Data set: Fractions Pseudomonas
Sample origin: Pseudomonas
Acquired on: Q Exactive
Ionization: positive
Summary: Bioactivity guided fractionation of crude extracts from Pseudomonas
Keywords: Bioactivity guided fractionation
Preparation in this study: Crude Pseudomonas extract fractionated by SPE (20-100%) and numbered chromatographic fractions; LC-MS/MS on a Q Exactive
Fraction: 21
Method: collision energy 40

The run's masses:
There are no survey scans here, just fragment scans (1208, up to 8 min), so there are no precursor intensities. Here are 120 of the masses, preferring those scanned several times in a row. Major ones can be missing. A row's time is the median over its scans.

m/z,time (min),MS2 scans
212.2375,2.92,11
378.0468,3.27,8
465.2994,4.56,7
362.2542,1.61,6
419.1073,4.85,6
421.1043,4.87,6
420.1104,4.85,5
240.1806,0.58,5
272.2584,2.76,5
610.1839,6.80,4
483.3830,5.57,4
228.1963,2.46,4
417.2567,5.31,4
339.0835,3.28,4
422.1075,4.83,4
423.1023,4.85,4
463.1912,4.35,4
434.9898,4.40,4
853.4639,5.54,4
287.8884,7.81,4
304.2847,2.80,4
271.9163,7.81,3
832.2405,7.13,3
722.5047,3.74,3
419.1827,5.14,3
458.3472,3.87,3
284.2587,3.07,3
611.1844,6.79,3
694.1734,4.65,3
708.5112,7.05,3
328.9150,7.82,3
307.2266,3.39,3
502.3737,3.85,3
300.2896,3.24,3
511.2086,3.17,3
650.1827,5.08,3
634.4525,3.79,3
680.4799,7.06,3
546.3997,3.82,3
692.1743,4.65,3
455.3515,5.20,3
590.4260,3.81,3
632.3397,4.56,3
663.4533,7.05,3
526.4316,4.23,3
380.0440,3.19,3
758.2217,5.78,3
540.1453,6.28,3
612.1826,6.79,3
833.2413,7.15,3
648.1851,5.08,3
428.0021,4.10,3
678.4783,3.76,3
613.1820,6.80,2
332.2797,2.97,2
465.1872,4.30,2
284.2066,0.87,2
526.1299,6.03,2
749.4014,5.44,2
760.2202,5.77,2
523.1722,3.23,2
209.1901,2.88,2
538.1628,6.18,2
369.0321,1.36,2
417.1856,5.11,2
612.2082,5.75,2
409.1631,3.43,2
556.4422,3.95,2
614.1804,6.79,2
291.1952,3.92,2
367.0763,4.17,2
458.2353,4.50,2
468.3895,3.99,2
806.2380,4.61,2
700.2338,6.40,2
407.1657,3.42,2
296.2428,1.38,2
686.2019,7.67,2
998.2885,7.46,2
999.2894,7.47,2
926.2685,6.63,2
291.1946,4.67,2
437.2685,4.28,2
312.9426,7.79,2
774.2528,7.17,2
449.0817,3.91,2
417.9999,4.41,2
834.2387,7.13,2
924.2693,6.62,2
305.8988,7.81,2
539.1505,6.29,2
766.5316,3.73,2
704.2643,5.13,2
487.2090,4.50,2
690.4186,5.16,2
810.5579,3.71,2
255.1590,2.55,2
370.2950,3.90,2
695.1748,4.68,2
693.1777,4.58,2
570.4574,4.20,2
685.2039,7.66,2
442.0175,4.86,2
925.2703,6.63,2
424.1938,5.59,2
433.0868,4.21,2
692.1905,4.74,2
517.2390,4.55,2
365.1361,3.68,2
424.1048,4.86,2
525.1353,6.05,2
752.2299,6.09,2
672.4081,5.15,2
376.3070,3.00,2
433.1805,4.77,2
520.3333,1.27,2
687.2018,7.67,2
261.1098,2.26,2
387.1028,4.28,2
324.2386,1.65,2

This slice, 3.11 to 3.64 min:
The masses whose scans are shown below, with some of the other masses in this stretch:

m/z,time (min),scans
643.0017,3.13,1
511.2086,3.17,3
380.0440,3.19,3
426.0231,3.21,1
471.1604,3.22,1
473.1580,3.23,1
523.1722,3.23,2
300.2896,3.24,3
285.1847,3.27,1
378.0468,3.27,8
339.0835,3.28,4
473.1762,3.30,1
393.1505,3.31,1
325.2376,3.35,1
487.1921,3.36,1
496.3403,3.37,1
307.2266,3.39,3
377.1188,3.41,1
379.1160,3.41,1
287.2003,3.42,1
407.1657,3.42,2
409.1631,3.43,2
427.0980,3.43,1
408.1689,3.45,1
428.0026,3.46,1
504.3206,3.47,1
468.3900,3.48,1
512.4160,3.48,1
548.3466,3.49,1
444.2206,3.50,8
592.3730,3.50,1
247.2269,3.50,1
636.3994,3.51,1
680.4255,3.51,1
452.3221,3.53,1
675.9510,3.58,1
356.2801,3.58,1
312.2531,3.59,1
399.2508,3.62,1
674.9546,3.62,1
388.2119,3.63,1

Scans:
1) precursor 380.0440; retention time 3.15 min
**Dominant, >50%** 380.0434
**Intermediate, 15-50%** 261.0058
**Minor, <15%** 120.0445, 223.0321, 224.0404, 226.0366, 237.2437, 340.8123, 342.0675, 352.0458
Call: Ranked ion formulas (unconfirmed): C16H14NO8S+, score 0.35.

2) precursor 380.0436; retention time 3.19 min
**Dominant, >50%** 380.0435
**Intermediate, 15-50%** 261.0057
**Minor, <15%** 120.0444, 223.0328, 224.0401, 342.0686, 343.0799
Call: Ion formula probably C20H13ClN3OS+. What was isolated is the M+2 isotope of that ion.

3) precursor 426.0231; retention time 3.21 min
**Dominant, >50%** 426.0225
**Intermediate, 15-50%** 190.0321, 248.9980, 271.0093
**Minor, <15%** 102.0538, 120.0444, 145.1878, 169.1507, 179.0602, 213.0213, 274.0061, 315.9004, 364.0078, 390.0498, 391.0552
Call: Ranked ion formulas (unconfirmed): C15H12N3O10S+, score 0.37.

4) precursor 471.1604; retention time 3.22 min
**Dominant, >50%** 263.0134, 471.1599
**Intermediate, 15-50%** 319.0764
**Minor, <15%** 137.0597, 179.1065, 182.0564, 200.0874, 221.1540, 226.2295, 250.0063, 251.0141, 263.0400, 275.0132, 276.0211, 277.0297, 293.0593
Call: Ranked ion formulas (unconfirmed): C20H27N2O11+, score 0.63.

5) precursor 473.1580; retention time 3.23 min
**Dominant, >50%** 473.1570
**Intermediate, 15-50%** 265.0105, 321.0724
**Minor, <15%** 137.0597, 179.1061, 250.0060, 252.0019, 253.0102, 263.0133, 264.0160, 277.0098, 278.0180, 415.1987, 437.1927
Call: Unassigned.

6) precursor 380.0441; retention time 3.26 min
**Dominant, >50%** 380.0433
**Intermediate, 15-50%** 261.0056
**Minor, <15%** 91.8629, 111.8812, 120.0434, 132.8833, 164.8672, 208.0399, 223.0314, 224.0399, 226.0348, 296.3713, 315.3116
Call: Ranked ion formulas (unconfirmed): C16H14NO8S+, score 0.81.

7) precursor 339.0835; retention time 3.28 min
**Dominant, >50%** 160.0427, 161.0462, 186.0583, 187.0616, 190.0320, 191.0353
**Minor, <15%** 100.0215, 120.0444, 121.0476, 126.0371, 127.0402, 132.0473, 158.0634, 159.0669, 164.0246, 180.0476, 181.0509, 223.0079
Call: C15H19N2O3S2+; most likely C15H18N2O3S2 as [M+H]+. No structure assigned. Class: Carboxylic acids and derivatives.
Possible structures for C15H18N2O3S2 [M+H]+ (probability):
  Thiazostatin B, CN1C(C2CSC(c3ccccc3O)=N2)SCC1(C)C(=O)O 0.10
  Pyochelin Methyl Ester, COC(=O)C1CSC(C2CSC(c3ccccc3O)=N2)N1C 0.10
  something else 0.80

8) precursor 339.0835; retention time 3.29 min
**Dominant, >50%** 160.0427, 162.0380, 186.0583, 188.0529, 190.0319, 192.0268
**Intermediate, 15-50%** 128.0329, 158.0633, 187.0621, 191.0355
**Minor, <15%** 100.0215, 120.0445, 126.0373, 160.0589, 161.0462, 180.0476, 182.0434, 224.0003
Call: [M+H]+ of C15H18N2O3S2; probably Pyochelin Methyl Ester, COC(=O)C1CSC(C2CSC(c3ccccc3O)=N2)N1C or a near isomer. Class: Carboxylic acids and derivatives.
Possible structures for C15H18N2O3S2 [M+H]+ (probability):
  Pyochelin Methyl Ester, COC(=O)C1CSC(C2CSC(c3ccccc3O)=N2)N1C 0.35
  Thiazostatin B, CN1C(C2CSC(c3ccccc3O)=N2)SCC1(C)C(=O)O 0.28
  something else 0.37

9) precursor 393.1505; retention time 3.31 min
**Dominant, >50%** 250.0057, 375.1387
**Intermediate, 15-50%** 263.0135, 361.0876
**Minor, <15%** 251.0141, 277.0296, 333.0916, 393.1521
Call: Precursor loses H2O to 375.1387. Ranked ion formulas (unconfirmed): C15H25N2O10+, score 0.84. Top candidate: [M+H]+ of C15H24N2O10.

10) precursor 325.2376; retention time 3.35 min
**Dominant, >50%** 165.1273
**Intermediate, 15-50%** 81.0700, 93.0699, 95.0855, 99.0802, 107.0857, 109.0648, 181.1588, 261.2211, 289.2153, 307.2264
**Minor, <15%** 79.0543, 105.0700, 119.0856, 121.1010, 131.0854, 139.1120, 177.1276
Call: C19H33O4+; most likely C19H32O4 as [M+H]+. No structure assigned.

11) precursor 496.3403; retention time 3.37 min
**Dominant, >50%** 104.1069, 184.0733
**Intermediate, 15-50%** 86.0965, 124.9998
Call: Fragments are those of a lysophosphatidylcholine. Mass fits LPC 16:0, C24H50NO7P, as [M+H]+.

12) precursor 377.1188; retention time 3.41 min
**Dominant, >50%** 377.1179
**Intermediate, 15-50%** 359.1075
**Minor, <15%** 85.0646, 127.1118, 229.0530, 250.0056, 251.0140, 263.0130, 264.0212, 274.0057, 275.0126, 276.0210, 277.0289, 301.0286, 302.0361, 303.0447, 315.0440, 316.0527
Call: Precursor loses H2O to 359.1075. Ranked ion formulas (unconfirmed): C20H23Cl2N2O+, score 0.54; C23H18FO4+, score 0.41. Top candidate: [M+H]+ of C20H22Cl2N2O.

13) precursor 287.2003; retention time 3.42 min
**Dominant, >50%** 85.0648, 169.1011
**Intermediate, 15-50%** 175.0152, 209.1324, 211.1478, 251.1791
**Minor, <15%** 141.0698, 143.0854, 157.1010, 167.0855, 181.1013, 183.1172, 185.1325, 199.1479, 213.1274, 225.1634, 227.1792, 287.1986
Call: Ion formula C19H27O2+; adduct and structure open.

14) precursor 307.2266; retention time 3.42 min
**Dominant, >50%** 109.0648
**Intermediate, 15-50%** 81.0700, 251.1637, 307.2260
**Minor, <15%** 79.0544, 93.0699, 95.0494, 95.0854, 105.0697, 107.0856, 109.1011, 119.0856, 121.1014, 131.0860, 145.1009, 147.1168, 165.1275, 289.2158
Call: Elutes with scan 10, and together they fit one molecule, C19H32O4, as [M+H]+ there and [M+H-H2O]+ here. So this ion is probably C19H31O3+.

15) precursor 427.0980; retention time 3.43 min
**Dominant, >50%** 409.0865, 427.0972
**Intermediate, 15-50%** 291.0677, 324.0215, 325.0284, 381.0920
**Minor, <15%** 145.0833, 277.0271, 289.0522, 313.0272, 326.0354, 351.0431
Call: Precursor loses H2O to 409.0865, CH2O2 to 381.0920. Ranked ion formulas (unconfirmed): C19H24O7PS+, score 0.27; C24H20NaO4S+, score 0.13.

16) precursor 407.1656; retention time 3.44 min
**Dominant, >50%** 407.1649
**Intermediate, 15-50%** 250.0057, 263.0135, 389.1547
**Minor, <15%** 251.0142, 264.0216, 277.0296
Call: Precursor loses H2O to 389.1547. Ranked ion formulas (unconfirmed): C16H27N2O10+, score 0.80. Top candidate: [M+H]+ of C16H26N2O10.

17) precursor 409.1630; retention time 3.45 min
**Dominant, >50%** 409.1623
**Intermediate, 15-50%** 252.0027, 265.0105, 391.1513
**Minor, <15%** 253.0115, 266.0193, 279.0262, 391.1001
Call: Precursor loses H2O to 391.1513. Ranked ion formulas (unconfirmed): C17H30O9P+, score 0.68; C22H26NaO6+, score 0.25. Top candidate: [M+H]+ of C17H29O9P.

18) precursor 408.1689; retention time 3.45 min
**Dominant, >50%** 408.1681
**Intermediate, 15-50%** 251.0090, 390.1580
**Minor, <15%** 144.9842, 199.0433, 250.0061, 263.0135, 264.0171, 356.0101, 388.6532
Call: Precursor loses H2O to 390.1580. Ranked ion formulas (unconfirmed): C20H27ClN3O4+, score 0.23.

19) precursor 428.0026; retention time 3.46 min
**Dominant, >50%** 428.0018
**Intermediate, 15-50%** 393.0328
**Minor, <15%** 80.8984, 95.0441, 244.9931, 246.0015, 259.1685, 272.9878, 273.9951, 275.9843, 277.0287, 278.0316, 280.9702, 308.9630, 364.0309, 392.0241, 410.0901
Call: C20H12Cl2N3O2S+; most likely C20H11Cl2N3O2S as [M+H]+. No structure assigned.
Possible structures for C20H11Cl2N3O2S [M+H]+ (probability):
  Oc1ccccc1-c1nc(-c2nc3c(Cl)ccc(O)c3c3c(Cl)c[nH]c23)cs1 (in silico) 0.13
  something else 0.87

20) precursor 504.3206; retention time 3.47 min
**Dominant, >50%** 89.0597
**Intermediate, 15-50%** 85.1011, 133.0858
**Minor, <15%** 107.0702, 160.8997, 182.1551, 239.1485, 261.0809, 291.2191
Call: By mass alone: 89.0597 C4H9O2+, 85.1011 C6H13+. Commonly read as 89.0597 (polyethylene glycol unit), though other structures fit.

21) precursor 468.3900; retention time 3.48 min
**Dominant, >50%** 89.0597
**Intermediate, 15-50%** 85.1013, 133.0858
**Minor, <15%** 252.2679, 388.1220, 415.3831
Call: C24H54NO7+; most likely C24H50O7 as [M+NH4]+. No structure assigned. Class: Organooxygen compounds.
Possible structures for C24H50O7 [M+NH4]+ (probability):
  Hexaethylene glycol monododecyl ether, CCCCCCCCCCCCOCCOCCOCCOCCOCCOCCO 0.09
  CCCCCCCCCCC(C)OCCOCCOCCOCCOCCOCCO (in silico) 0.05
  CCCCCCCC(CCCC)OCCOCCOCCOCCOCCOCCO 0.04
  something else 0.82

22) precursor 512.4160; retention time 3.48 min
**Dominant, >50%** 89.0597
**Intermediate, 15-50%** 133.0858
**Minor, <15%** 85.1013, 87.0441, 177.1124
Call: C26H58NO8+; most likely C26H54O8 as [M+NH4]+. No structure assigned. Class: Organooxygen compounds.

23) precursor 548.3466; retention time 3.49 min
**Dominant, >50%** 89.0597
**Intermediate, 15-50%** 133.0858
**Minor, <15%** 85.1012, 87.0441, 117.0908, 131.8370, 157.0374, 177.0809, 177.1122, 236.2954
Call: By mass alone: 133.0858 C6H13O3+, 89.0597 C4H9O2+, 85.1012 C6H13+. Commonly read as 133.0858 (polyethylene glycol unit), 89.0597 (polyethylene glycol unit), though other structures fit.

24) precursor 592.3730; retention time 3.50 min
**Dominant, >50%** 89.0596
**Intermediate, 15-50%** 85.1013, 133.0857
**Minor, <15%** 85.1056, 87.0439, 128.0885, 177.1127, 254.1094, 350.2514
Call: [M+NH4]+ of C26H54O11S; a weak lead is CCCCCCCCCCCCOCCOCCOCCOCCOCCOCCOCCOS(=O)(=O)O or something close to it. Class: Organic sulfuric acids and derivatives.

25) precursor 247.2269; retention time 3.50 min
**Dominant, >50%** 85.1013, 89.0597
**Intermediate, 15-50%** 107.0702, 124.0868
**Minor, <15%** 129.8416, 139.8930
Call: [M+H]+ of C14H30O3; a weak lead is 2-(2-decoxyethoxy)ethanol, CCCCCCCCCCOCCOCCO or something close to it. Class: Organooxygen compounds.
Possible structures for C14H30O3 [M+H]+ (probability):
  2-(2-decoxyethoxy)ethanol, CCCCCCCCCCOCCOCCO 0.37
  2-[2-(8-methylnonoxy)ethoxy]ethanol, CC(C)CCCCCCCOCCOCCO 0.05
  something else 0.58

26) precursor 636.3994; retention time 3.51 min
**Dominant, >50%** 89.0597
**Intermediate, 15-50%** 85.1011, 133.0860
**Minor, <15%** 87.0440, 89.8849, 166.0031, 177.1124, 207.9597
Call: C28H62NO12S+; most likely C28H58O12S as [M+NH4]+. No structure assigned. Class: Organic sulfuric acids and derivatives.
Possible structures for C28H58O12S [M+NH4]+ (probability):
  CCCCCCCCCCCCOCCOCCOCCOCCOCCOCCOCCOCCOS(=O)(=O)O 0.50
  something else 0.50

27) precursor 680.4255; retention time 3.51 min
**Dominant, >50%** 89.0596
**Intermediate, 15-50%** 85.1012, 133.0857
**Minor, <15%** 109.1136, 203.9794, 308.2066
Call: C30H66NO13S+; most likely C30H62O13S as [M+NH4]+. No structure assigned. Class: Organic sulfuric acids and derivatives.
Possible structures for C30H62O13S [M+NH4]+ (probability):
  CCCCCCCCCCCCOCCOCCOCCOCCOCCOCCOCCOCCOCCOS(=O)(=O)O 0.32
  something else 0.68

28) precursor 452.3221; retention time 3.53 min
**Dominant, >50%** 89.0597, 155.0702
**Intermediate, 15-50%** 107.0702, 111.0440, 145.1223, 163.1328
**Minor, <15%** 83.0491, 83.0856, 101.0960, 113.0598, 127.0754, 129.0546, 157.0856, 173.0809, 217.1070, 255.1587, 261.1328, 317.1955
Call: [M+NH4]+ of C22H42O8: Bis[2-(2-butoxyethoxy)ethyl] hexandioate, CCCCOCCOCCOC(=O)CCCCC(=O)OCCOCCOCCCC, or an isomer much like it.
Possible structures for C22H42O8 [M+NH4]+ (probability):
  Bis[2-(2-butoxyethoxy)ethyl] hexandioate, CCCCOCCOCCOC(=O)CCCCC(=O)OCCOCCOCCCC 0.35
  bis[2-(2-butoxyethoxy)ethyl] 2-propylpropanedioate, CCCCOCCOCCOC(=O)C(CCC)C(=O)OCCOCCOCCCC 0.03
  something else 0.62

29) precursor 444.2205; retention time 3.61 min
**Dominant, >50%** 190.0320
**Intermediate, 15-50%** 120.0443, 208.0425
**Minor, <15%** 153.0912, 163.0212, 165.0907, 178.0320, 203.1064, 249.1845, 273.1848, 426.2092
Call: C25H34NO4S+; most likely C25H33NO4S as [M+H]+. No structure assigned.

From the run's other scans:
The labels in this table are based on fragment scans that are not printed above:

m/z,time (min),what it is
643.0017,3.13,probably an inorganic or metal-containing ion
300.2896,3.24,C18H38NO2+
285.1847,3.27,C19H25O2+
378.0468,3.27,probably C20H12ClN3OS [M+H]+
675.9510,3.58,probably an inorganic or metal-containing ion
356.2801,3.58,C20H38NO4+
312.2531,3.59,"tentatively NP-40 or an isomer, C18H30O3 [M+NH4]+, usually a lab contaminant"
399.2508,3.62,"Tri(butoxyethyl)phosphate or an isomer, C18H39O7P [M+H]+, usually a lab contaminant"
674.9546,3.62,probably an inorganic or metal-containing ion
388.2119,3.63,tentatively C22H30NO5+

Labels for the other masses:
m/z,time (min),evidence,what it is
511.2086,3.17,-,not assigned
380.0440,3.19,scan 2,perhaps an isotope peak of C20H13ClN3OS+
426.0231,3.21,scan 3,not assigned
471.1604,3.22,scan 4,not assigned
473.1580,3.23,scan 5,not assigned
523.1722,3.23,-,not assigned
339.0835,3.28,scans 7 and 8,"likely Pyochelin Methyl Ester or an isomer, C15H18N2O3S2 [M+H]+"
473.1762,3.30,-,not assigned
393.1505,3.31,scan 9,not assigned
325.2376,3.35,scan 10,probably C19H32O4 [M+H]+
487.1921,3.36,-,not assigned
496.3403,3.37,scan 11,"LPC 16:0, C24H50NO7P [M+H]+"
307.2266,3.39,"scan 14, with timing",probably [M+H-H2O]+ of the molecule that gives 325.2376 (C19H32O4)
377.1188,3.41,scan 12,not assigned
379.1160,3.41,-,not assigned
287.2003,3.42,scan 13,C19H27O2+
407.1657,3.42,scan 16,not assigned
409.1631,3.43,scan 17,not assigned
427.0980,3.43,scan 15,not assigned
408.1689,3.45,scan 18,not assigned
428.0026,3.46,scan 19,probably C20H11Cl2N3O2S [M+H]+
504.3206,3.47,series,"probably a PEG-type polymer or detergent, one of a series with steps of C2H4O"
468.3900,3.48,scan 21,probably C24H50O7 [M+NH4]+
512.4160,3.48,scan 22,probably C26H54O8 [M+NH4]+
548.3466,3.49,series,"probably a PEG-type polymer or detergent, one of a series with steps of C2H4O"
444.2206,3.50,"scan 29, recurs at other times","probably C25H33NO4S [M+H]+ (perhaps background, or a peak's tail)"
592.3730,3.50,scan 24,"tentatively CCCCCCCCCCCCOCCOCCOCCOCCOCCOCCOCCOS(=O)(=O)O or an isomer, C26H54O11S [M+NH4]+, usually a lab contaminant"
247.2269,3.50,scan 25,"tentatively 2-(2-decoxyethoxy)ethanol or an isomer, C14H30O3 [M+H]+, usually a lab contaminant"
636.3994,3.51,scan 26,"probably C28H58O12S [M+NH4]+, in a PEG-type series, so probably a contaminant"
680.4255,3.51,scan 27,"probably C30H62O13S [M+NH4]+, in a PEG-type series, so probably a contaminant"
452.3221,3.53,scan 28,"Bis[2-(2-butoxyethoxy)ethyl] hexandioate or an isomer, C22H42O8 [M+NH4]+, usually a lab contaminant"

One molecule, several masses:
- At 3.35 min, 2 masses probably come from one molecule, C19H32O4: 325.2376 [M+H]+ and 307.2266 [M+H-H2O]+.